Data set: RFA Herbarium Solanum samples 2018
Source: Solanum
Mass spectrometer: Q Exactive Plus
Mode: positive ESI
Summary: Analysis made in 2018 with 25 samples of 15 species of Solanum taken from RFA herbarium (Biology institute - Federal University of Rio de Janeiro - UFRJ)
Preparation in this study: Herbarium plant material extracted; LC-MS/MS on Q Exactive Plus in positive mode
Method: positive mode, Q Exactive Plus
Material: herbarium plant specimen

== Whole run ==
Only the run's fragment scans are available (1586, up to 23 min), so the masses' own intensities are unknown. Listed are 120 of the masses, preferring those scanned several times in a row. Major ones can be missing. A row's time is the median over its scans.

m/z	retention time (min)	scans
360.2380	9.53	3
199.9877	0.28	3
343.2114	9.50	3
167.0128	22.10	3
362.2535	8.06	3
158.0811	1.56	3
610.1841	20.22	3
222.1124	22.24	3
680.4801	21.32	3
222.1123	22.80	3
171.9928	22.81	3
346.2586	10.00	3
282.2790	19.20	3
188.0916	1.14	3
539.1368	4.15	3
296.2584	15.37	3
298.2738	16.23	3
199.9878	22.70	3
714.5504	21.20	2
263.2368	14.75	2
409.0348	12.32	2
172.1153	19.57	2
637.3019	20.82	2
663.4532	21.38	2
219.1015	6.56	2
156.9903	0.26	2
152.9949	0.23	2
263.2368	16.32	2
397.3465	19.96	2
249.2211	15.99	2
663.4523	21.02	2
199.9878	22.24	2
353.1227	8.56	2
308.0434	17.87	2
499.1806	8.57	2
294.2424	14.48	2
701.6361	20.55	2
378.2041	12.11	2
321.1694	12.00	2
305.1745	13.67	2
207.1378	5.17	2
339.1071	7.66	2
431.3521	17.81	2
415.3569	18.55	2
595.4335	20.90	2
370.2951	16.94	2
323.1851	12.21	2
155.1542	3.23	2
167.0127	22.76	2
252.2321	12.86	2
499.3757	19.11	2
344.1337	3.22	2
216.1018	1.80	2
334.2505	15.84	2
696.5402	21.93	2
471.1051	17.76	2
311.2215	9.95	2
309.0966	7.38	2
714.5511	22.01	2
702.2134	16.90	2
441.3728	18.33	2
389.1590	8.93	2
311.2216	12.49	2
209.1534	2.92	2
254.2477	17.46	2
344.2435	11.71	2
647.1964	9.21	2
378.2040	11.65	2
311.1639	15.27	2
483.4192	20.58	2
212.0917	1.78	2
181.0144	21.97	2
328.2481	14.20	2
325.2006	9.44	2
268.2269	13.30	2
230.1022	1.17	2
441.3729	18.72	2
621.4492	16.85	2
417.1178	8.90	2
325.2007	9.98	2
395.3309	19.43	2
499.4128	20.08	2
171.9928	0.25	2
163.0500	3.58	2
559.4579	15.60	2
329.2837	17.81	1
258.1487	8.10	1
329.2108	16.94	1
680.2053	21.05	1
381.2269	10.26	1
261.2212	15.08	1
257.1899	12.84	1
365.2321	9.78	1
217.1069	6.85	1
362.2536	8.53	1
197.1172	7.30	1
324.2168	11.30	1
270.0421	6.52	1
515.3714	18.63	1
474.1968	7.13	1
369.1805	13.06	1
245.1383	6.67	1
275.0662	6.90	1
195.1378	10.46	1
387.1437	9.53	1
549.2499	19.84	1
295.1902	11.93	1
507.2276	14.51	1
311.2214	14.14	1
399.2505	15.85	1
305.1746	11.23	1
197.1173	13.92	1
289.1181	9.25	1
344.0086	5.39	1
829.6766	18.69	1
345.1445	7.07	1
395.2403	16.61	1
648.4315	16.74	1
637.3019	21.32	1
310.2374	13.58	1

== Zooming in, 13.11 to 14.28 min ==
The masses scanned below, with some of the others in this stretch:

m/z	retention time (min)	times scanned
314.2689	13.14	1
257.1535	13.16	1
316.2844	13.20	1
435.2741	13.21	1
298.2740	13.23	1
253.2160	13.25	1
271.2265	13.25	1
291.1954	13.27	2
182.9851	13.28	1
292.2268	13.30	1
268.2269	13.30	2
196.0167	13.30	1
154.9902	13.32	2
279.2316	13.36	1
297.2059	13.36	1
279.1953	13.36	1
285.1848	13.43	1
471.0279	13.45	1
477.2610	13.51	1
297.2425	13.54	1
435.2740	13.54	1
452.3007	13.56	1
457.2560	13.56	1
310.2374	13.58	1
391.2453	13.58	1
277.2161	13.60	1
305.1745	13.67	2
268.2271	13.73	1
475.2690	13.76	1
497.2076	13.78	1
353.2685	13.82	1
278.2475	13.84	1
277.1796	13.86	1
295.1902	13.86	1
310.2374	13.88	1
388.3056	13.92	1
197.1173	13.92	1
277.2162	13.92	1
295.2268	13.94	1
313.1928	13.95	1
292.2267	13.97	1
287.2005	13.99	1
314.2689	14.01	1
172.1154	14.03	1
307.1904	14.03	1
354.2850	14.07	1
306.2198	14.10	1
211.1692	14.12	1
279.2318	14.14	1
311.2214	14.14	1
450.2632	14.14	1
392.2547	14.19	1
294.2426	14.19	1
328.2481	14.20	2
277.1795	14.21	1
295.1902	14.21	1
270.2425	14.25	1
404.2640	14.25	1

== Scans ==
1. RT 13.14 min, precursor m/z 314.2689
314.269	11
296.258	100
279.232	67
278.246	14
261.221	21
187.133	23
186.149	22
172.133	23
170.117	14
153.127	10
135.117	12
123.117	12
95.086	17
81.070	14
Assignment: The ion is C18H36NO3+.
Annotated peaks: 314.269 C18H36NO3+ precursor; 296.258 C18H34NO2+; 279.232 C18H31O2+; 261.221 C18H29O+; 187.133 C10H19O3+; 186.149 C10H20NO2+; 172.133 C9H18NO2+; 170.117 C9H16NO2+; 153.127 C10H17O+; 135.117 C10H15+; 123.117 C9H15+; 95.086 C7H11+; 81.070 C6H9+

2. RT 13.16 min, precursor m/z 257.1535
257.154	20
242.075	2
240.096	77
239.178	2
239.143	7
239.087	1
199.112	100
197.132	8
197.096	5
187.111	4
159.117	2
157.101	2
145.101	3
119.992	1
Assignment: The ion is C17H21O2+.
Annotated peaks: 257.154 C17H21O2+ precursor; 239.143 C17H19O+; 199.112 C14H15O+; 197.132 C15H17+; 197.096 C14H13O+

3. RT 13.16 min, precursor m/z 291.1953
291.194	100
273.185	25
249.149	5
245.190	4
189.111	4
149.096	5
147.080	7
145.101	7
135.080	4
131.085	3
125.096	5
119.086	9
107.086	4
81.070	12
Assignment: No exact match. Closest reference: FA 18:2;O3 ([M+H-2H2O]+ 293.2111), shifted by -2.0157 (-H2). Ion formula C18H27O3+. The link is tentative.
Annotated peaks: 291.194 C18H27O3+ precursor; 273.185 C18H25O2+; 245.190 C17H25O+; 149.096 C10H13O+; 147.080 C10H11O+; 145.101 C11H13+; 135.080 C9H11O+; 131.085 C10H11+; 125.096 C8H13O+; 119.086 C9H11+; 107.086 C8H11+; 81.070 C6H9+

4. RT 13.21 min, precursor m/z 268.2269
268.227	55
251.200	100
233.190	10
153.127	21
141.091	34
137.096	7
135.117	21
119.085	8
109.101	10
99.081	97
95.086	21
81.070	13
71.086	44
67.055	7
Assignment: The ion is C16H30NO2+.
Annotated peaks: 268.227 C16H30NO2+ precursor; 251.200 C16H27O2+; 233.190 C16H25O+; 153.127 C10H17O+; 141.091 C8H13O2+; 137.096 C9H13O+; 135.117 C10H15+; 119.085 C9H11+; 109.101 C8H13+; 99.081 C6H11O+; 95.086 C7H11+; 81.070 C6H9+; 71.086 C5H11+; 67.055 C5H7+

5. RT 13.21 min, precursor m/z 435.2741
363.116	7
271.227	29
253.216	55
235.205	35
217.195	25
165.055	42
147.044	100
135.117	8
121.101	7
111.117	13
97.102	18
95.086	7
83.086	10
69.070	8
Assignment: The ion is C25H39O6+.
Annotated peaks: 271.227 C16H31O3+; 253.216 C16H29O2+; 235.205 C16H27O+; 217.195 C16H25+; 165.055 C9H9O3+; 147.044 C9H7O2+; 135.117 C10H15+; 121.101 C9H13+; 111.117 C8H15+; 97.102 C7H13+; 95.086 C7H11+; 83.086 C6H11+; 69.070 C5H9+

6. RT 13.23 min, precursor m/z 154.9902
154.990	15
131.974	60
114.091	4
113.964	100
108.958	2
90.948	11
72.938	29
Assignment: Reads as inorganic or metal-containing ion.

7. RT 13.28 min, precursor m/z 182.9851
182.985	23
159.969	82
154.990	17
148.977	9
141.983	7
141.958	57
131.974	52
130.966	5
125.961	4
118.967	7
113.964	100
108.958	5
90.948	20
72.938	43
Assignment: Reads as inorganic or metal-containing ion.

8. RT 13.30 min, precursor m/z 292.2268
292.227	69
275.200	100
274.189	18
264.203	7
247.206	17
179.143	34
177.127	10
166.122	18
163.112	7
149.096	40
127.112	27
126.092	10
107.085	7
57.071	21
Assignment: Best ion formula, uncertain: C18H30NO2+.
Annotated peaks: 292.227 C18H30NO2+ precursor; 275.200 C18H27O2+; 247.206 C17H27O+; 179.143 C12H19O+; 177.127 C12H17O+; 166.122 C10H16NO+; 163.112 C11H15O+; 149.096 C10H13O+; 127.112 C8H15O+; 126.092 C7H12NO+; 107.085 C8H11+; 57.071 C4H9+

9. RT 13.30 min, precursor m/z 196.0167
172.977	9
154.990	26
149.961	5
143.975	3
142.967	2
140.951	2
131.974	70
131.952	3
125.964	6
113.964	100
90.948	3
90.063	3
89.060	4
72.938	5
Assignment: Reads as inorganic or metal-containing ion.

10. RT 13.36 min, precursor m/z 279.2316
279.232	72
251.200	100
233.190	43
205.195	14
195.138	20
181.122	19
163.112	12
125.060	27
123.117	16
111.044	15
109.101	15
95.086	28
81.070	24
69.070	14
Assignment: The ion is C18H31O2+.
Annotated peaks: 279.232 C18H31O2+ precursor; 251.200 C16H27O2+; 233.190 C16H25O+; 205.195 C15H25+; 195.138 C12H19O2+; 181.122 C11H17O2+; 163.112 C11H15O+; 125.060 C7H9O2+; 123.117 C9H15+; 111.044 C6H7O2+; 109.101 C8H13+; 95.086 C7H11+; 81.070 C6H9+; 69.070 C5H9+

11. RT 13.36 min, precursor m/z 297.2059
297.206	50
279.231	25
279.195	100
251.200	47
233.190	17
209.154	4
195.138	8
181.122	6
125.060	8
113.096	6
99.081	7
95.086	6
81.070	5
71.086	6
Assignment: The ion is C17H29O4+.
Annotated peaks: 297.206 C17H29O4+ precursor; 279.195 C17H27O3+; 251.200 C16H27O2+; 233.190 C16H25O+; 209.154 C13H21O2+; 195.138 C12H19O2+; 181.122 C11H17O2+; 125.060 C7H9O2+; 113.096 C7H13O+; 99.081 C6H11O+; 95.086 C7H11+; 81.070 C6H9+; 71.086 C5H11+

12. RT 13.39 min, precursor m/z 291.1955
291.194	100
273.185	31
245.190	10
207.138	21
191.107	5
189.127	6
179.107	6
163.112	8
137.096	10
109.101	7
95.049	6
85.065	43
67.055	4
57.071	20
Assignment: The ion is C18H27O3+.
Annotated peaks: 291.194 C18H27O3+ precursor; 273.185 C18H25O2+; 245.190 C17H25O+; 207.138 C13H19O2+; 191.107 C12H15O2+; 189.127 C13H17O+; 179.107 C11H15O2+; 163.112 C11H15O+; 137.096 C9H13O+; 109.101 C8H13+; 95.049 C6H7O+; 85.065 C5H9O+; 67.055 C5H7+; 57.071 C4H9+

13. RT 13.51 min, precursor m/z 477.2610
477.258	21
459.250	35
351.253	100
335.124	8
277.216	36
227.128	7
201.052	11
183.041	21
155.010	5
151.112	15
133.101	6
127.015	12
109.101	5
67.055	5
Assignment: Best ion formula, uncertain: C28H38NaO5+. This ion alone may not settle the call.
Annotated peaks: 477.258 C28H38NaO5+ precursor; 459.250 C28H36NaO4+; 351.253 C21H35O4+; 335.124 C19H20NaO4+; 277.216 C18H29O2+; 227.128 C12H19O4+; 201.052 C10H10NaO3+; 183.041 C10H8NaO2+; 151.112 C10H15O+; 133.101 C10H13+; 127.015 C7H4NaO+; 109.101 C8H13+; 67.055 C5H7+

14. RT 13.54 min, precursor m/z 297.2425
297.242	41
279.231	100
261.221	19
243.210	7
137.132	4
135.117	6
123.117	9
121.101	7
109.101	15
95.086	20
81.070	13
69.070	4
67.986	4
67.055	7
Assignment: The ion is C18H33O3+.
Annotated peaks: 297.242 C18H33O3+ precursor; 279.231 C18H31O2+; 261.221 C18H29O+; 243.210 C18H27+; 137.132 C10H17+; 135.117 C10H15+; 123.117 C9H15+; 121.101 C9H13+; 109.101 C8H13+; 95.086 C7H11+; 81.070 C6H9+; 69.070 C5H9+; 67.055 C5H7+

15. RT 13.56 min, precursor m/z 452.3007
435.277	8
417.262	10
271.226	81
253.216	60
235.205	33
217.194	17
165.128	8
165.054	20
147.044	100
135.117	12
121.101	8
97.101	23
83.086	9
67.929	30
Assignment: Likely formula C25H38O6 ([M+NH4]+, ion C25H42NO6+).
Annotated peaks: 271.226 C16H31O3+; 253.216 C16H29O2+; 235.205 C16H27O+; 217.194 C16H25+; 165.128 C11H17O+; 165.054 C9H9O3+; 147.044 C9H7O2+; 135.117 C10H15+; 121.101 C9H13+; 97.101 C7H13+; 83.086 C6H11+

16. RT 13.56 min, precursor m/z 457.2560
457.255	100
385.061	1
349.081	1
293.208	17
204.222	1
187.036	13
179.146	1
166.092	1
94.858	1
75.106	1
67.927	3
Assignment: Appears at about the same time as scan 15, and together they fit one molecule, C25H38O6, as [M+NH4]+ there and [M+Na]+ here. So this ion is probably C25H38NaO6+.
Annotated peaks: 457.255 C25H38NaO6+ precursor; 293.208 C16H30NaO3+; 187.036 C9H8NaO3+

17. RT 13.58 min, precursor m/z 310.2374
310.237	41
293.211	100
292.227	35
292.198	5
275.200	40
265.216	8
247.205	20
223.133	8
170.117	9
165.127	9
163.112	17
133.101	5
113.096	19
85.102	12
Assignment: The ion is C18H32NO3+.
Annotated peaks: 310.237 C18H32NO3+ precursor; 293.211 C18H29O3+; 292.227 C18H30NO2+; 275.200 C18H27O2+; 265.216 C17H29O2+; 247.205 C17H27O+; 223.133 C13H19O3+; 170.117 C9H16NO2+; 165.127 C11H17O+; 163.112 C11H15O+; 133.101 C10H13+; 113.096 C7H13O+; 85.102 C6H13+

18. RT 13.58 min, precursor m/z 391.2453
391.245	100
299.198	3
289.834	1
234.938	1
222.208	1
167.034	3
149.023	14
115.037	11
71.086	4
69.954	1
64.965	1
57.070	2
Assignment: Likely formula C21H36O5 ([M+Na]+, ion C21H36NaO5+).
Chance of each structure for C21H36O5 [M+Na]+: 2-(2,3-dihydroxypropoxy)octadeca-9,12,15-trienoic acid, CCC=CCC=CCC=CCCCCCCC(OCC(O)CO)C(=O)O (0.26); other (0.74)
Annotated peaks: 391.245 C21H36NaO5+ precursor; 299.198 C18H28NaO2+; 167.034 C8H7O4+; 149.023 C8H5O3+; 115.037 C3H8NaO3+; 71.086 C5H11+; 57.070 C4H9+

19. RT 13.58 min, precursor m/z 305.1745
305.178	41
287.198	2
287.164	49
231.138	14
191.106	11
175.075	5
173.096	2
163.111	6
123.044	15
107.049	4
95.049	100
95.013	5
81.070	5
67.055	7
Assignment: The ion is C18H25O4+.
Annotated peaks: 305.178 C18H25O4+ precursor; 287.164 C18H23O3+; 231.138 C15H19O2+; 191.106 C12H15O2+; 175.075 C11H11O2+; 163.111 C11H15O+; 123.044 C7H7O2+; 107.049 C7H7O+; 95.049 C6H7O+; 95.013 C5H3O2+; 81.070 C6H9+; 67.055 C5H7+

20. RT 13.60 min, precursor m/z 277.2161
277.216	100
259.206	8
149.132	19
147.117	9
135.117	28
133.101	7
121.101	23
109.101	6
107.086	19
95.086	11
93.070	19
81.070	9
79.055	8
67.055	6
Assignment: The ion is C18H29O2+.
Annotated peaks: 277.216 C18H29O2+ precursor; 259.206 C18H27O+; 149.132 C11H17+; 147.117 C11H15+; 135.117 C10H15+; 133.101 C10H13+; 121.101 C9H13+; 109.101 C8H13+; 107.086 C8H11+; 95.086 C7H11+; 93.070 C7H9+; 81.070 C6H9+; 79.055 C6H7+; 67.055 C5H7+

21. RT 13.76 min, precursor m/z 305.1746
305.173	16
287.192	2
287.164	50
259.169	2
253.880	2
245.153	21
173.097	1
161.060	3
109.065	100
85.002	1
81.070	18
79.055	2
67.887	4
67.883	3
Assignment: The ion is C18H25O4+.
Annotated peaks: 305.173 C18H25O4+ precursor; 287.164 C18H23O3+; 245.153 C16H21O2+; 109.065 C7H9O+; 81.070 C6H9+

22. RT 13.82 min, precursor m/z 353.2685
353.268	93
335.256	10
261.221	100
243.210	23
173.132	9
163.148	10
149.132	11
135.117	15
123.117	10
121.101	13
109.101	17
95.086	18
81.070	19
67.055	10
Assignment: Likely formula C21H36O4 ([M+H]+, ion C21H37O4+). Class: Fatty Acyls.
Annotated peaks: 353.268 C21H37O4+ precursor; 261.221 C18H29O+; 243.210 C18H27+; 173.132 C13H17+; 163.148 C12H19+; 149.132 C11H17+; 135.117 C10H15+; 123.117 C9H15+; 121.101 C9H13+; 109.101 C8H13+; 95.086 C7H11+; 81.070 C6H9+; 67.055 C5H7+

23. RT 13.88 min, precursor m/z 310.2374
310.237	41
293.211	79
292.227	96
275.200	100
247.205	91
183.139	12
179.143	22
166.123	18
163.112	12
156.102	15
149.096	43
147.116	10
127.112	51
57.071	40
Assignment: The ion is C18H32NO3+.
Annotated peaks: 310.237 C18H32NO3+ precursor; 293.211 C18H29O3+; 292.227 C18H30NO2+; 275.200 C18H27O2+; 247.205 C17H27O+; 183.139 C11H19O2+; 179.143 C12H19O+; 166.123 C10H16NO+; 163.112 C11H15O+; 156.102 C8H14NO2+; 149.096 C10H13O+; 147.116 C11H15+; 127.112 C8H15O+; 57.071 C4H9+

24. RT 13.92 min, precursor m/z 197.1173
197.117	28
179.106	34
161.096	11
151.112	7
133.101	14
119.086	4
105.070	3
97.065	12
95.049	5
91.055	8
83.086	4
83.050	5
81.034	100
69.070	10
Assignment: Likely formula C11H16O3 ([M+H]+, ion C11H17O3+).
Chance of each structure for C11H16O3 [M+H]+: 7-(furan-2-yl)heptanoic acid, O=C(O)CCCCCCc1ccco1 (in silico) (0.15); other (0.85)
Annotated peaks: 197.117 C11H17O3+ precursor; 179.106 C11H15O2+; 161.096 C11H13O+; 151.112 C10H15O+; 133.101 C10H13+; 119.086 C9H11+; 97.065 C6H9O+; 95.049 C6H7O+; 91.055 C7H7+; 83.086 C6H11+; 83.050 C5H7O+; 81.034 C5H5O+; 69.070 C5H9+

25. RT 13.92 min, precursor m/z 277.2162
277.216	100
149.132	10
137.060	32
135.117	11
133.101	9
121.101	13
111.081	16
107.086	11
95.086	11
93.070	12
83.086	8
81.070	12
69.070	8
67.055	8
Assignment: The ion is C18H29O2+.
Annotated peaks: 277.216 C18H29O2+ precursor; 149.132 C11H17+; 137.060 C8H9O2+; 135.117 C10H15+; 133.101 C10H13+; 121.101 C9H13+; 111.081 C7H11O+; 107.086 C8H11+; 95.086 C7H11+; 93.070 C7H9+; 83.086 C6H11+; 81.070 C6H9+; 69.070 C5H9+; 67.055 C5H7+

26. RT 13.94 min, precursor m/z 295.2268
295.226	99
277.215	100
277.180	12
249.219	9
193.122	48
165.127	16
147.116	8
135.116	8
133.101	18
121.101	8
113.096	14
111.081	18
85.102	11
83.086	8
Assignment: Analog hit: FA 18:2;O3 | [M+H-2H2O]+ | delta +2.0157 | +H2. That gives C18H31O3+. The link is tentative.
Annotated peaks: 295.226 C18H31O3+ precursor; 277.215 C18H29O2+; 165.127 C11H17O+; 147.116 C11H15+; 135.116 C10H15+; 133.101 C10H13+; 121.101 C9H13+; 111.081 C7H11O+; 85.102 C6H13+; 83.086 C6H11+

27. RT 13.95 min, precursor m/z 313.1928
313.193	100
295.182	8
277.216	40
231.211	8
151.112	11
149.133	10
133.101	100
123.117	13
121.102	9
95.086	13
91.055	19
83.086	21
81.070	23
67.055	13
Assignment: Losses from the precursor: HCl to 277.216. Fragments with one fitting formula: 149.133 C11H17+, 133.101 C10H13+, 123.117 C9H15+, 121.102 C9H13+, 91.055 C7H7+, 83.086 C6H11+, 81.070 C6H9+. Often a marker: 91.055 (benzyl or tropylium); isomers are possible. Formula: undetermined. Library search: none.

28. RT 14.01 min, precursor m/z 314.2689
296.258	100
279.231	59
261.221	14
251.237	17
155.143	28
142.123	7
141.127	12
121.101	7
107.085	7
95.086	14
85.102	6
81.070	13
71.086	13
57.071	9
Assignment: The ion is C18H36NO3+.
Annotated peaks: 296.258 C18H34NO2+; 279.231 C18H31O2+; 261.221 C18H29O+; 251.237 C17H31O+; 155.143 C10H19O+; 141.127 C9H17O+; 121.101 C9H13+; 107.085 C8H11+; 95.086 C7H11+; 85.102 C6H13+; 81.070 C6H9+; 71.086 C5H11+; 57.071 C4H9+

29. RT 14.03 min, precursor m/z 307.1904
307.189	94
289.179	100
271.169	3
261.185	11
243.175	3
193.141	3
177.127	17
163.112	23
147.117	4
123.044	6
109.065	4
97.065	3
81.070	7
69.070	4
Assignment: The ion is C18H27O4+.
Annotated peaks: 307.189 C18H27O4+ precursor; 289.179 C18H25O3+; 261.185 C17H25O2+; 177.127 C12H17O+; 163.112 C11H15O+; 123.044 C7H7O2+; 81.070 C6H9+

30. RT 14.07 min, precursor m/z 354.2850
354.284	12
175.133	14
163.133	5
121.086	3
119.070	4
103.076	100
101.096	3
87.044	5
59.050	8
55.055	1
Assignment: Likely formula C17H36O6 ([M+NH4]+, ion C17H40NO6+).
Chance of each structure for C17H36O6 [M+NH4]+: CCCCOCCOCCOCOCCOCCOCCCC (0.42); other (0.58)
Annotated peaks: 354.284 C17H40NO6+ precursor; 175.133 C9H19O3+; 163.133 C8H19O3+; 119.070 C5H11O3+; 103.076 C5H11O2+; 87.044 C4H7O2+; 59.050 C3H7O+

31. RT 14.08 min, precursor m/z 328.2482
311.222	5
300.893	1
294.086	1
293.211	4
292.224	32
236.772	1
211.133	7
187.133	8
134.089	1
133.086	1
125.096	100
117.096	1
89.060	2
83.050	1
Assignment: The ion is C18H34NO4+.
Annotated peaks: 311.222 C18H31O4+; 211.133 C12H19O3+; 187.133 C10H19O3+; 125.096 C8H13O+

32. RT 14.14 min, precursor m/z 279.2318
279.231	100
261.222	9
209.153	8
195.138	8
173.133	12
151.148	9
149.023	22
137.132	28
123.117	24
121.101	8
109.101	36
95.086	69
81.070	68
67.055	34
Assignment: The ion is C18H31O2+. Class: Fatty Acyls.
Annotated peaks: 279.231 C18H31O2+ precursor; 261.222 C18H29O+; 209.153 C13H21O2+; 195.138 C12H19O2+; 151.148 C11H19+; 137.132 C10H17+; 123.117 C9H15+; 121.101 C9H13+; 109.101 C8H13+; 95.086 C7H11+; 81.070 C6H9+; 67.055 C5H7+

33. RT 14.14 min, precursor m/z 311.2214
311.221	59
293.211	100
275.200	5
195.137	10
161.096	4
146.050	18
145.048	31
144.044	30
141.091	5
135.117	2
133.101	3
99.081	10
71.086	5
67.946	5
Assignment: Likely formula C18H30O4 ([M+H]+, ion C18H31O4+).
Annotated peaks: 311.221 C18H31O4+ precursor; 293.211 C18H29O3+; 275.200 C18H27O2+; 195.137 C12H19O2+; 141.091 C8H13O2+; 99.081 C6H11O+; 71.086 C5H11+

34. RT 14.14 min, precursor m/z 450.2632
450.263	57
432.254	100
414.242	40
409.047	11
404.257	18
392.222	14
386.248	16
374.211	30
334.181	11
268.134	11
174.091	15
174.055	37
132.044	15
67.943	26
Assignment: The ion is C28H36NO4+.
Annotated peaks: 450.263 C28H36NO4+ precursor; 432.254 C28H34NO3+; 414.242 C28H32NO2+; 404.257 C27H34NO2+; 392.222 C25H30NO3+; 386.248 C27H32NO+; 374.211 C25H28NO2+; 334.181 C22H24NO2+; 268.134 C17H18NO2+; 174.091 C11H12NO+; 174.055 C10H8NO2+; 132.044 C8H6NO+

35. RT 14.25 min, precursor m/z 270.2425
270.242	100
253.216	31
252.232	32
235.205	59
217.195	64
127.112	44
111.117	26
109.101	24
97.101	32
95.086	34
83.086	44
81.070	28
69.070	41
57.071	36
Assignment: The ion is C16H32NO2+.
Annotated peaks: 270.242 C16H32NO2+ precursor; 253.216 C16H29O2+; 252.232 C16H30NO+; 235.205 C16H27O+; 217.195 C16H25+; 127.112 C8H15O+; 111.117 C8H15+; 109.101 C8H13+; 97.101 C7H13+; 95.086 C7H11+; 83.086 C6H11+; 81.070 C6H9+; 69.070 C5H9+; 57.071 C4H9+

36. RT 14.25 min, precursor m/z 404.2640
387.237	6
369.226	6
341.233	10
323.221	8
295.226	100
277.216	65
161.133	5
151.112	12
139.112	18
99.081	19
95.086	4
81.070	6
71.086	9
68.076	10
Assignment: Likely formula C20H34O7 ([M+NH4]+, ion C20H38NO7+).
Annotated peaks: 387.237 C20H35O7+; 369.226 C20H33O6+; 341.233 C19H33O5+; 323.221 C19H31O4+; 295.226 C18H31O3+; 277.216 C18H29O2+; 161.133 C12H17+; 151.112 C10H15O+; 139.112 C9H15O+; 99.081 C6H11O+; 95.086 C7H11+; 81.070 C6H9+; 71.086 C5H11+

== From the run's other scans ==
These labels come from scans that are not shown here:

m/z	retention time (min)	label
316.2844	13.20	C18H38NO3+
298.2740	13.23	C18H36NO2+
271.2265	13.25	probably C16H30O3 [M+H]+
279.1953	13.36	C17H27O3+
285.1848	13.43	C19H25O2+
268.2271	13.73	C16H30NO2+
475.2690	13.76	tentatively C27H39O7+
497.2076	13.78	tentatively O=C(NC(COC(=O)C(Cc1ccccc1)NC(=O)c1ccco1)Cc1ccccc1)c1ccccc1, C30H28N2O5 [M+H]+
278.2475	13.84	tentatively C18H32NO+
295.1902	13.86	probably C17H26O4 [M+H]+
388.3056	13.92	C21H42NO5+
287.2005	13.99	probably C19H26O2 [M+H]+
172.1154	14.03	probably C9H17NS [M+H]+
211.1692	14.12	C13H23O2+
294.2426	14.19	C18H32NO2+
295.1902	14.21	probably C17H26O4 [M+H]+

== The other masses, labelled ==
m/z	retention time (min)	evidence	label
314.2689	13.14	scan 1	C18H36NO3+
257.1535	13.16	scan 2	C17H21O2+
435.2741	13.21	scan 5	C25H39O6+
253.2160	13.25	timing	probably [M+H-H2O]+ of the molecule that gives 271.2265 (C16H30O3)
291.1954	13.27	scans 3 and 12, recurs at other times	C18H27O3+ (perhaps background, or a peak's tail)
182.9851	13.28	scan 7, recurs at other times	probably an inorganic or metal-containing ion (perhaps background, or a peak's tail)
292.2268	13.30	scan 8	tentatively C18H30NO2+
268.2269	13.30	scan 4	C16H30NO2+
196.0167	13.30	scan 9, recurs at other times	probably an inorganic or metal-containing ion (perhaps background, or a peak's tail)
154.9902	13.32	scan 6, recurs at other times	probably an inorganic or metal-containing ion (perhaps background, or a peak's tail)
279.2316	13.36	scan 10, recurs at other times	C18H31O2+ (perhaps background, or a peak's tail)
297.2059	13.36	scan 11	C17H29O4+
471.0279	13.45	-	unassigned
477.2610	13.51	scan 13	tentatively C28H38NaO5+
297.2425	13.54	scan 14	C18H33O3+
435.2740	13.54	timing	probably [M+H]+ of the molecule that gives 452.3007 (C25H38O6)
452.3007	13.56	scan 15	probably C25H38O6 [M+NH4]+
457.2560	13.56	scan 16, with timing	probably [M+Na]+ of the molecule that gives 452.3007 (C25H38O6)
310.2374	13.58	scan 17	C18H32NO3+
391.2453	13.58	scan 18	probably C21H36O5 [M+Na]+
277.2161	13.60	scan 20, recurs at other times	C18H29O2+ (perhaps background, or a peak's tail)
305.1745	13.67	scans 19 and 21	C18H25O4+
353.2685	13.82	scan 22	probably C21H36O4 [M+H]+
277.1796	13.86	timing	probably [M+H-H2O]+ of the molecule that gives 295.1902 (C17H26O4)
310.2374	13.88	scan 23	C18H32NO3+
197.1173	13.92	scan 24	probably C11H16O3 [M+H]+
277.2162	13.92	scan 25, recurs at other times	C18H29O2+ (perhaps background, or a peak's tail)
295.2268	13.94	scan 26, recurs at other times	C18H31O3+ (perhaps background, or a peak's tail)
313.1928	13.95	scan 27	unassigned
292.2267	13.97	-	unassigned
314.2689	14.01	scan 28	C18H36NO3+
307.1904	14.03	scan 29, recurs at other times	C18H27O4+ (perhaps background, or a peak's tail)
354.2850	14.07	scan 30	probably C17H36O6 [M+NH4]+
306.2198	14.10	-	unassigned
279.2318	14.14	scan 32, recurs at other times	C18H31O2+ (perhaps background, or a peak's tail)
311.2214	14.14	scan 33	probably C18H30O4 [M+H]+
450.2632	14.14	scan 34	C28H36NO4+
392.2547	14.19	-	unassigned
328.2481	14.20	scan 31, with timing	probably [M+NH4]+ of the molecule that gives 311.2214 (C18H30O4)
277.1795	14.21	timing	probably [M+H-H2O]+ of the molecule that gives 295.1902 (C17H26O4)
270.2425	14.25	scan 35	C16H32NO2+
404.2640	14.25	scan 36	probably C20H34O7 [M+NH4]+

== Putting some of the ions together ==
- At 13.25 min, 2 masses probably come from one molecule, C16H30O3: 271.2265 [M+H]+ and 253.2160 [M+H-H2O]+.
- At 13.56 min, 3 masses probably come from one molecule, C25H38O6: 452.3007 [M+NH4]+, 435.2740 [M+H]+ and 457.2560 [M+Na]+.
- At 13.86 min, 2 masses probably come from one molecule, C17H26O4: 295.1902 [M+H]+ and 277.1796 [M+H-H2O]+.
- At 14.14 min, 2 masses probably come from one molecule, C18H30O4: 311.2214 [M+H]+ and 328.2481 [M+NH4]+.
- At 14.21 min, 2 masses probably come from one molecule, C17H26O4: 295.1902 [M+H]+ and 277.1795 [M+H-H2O]+.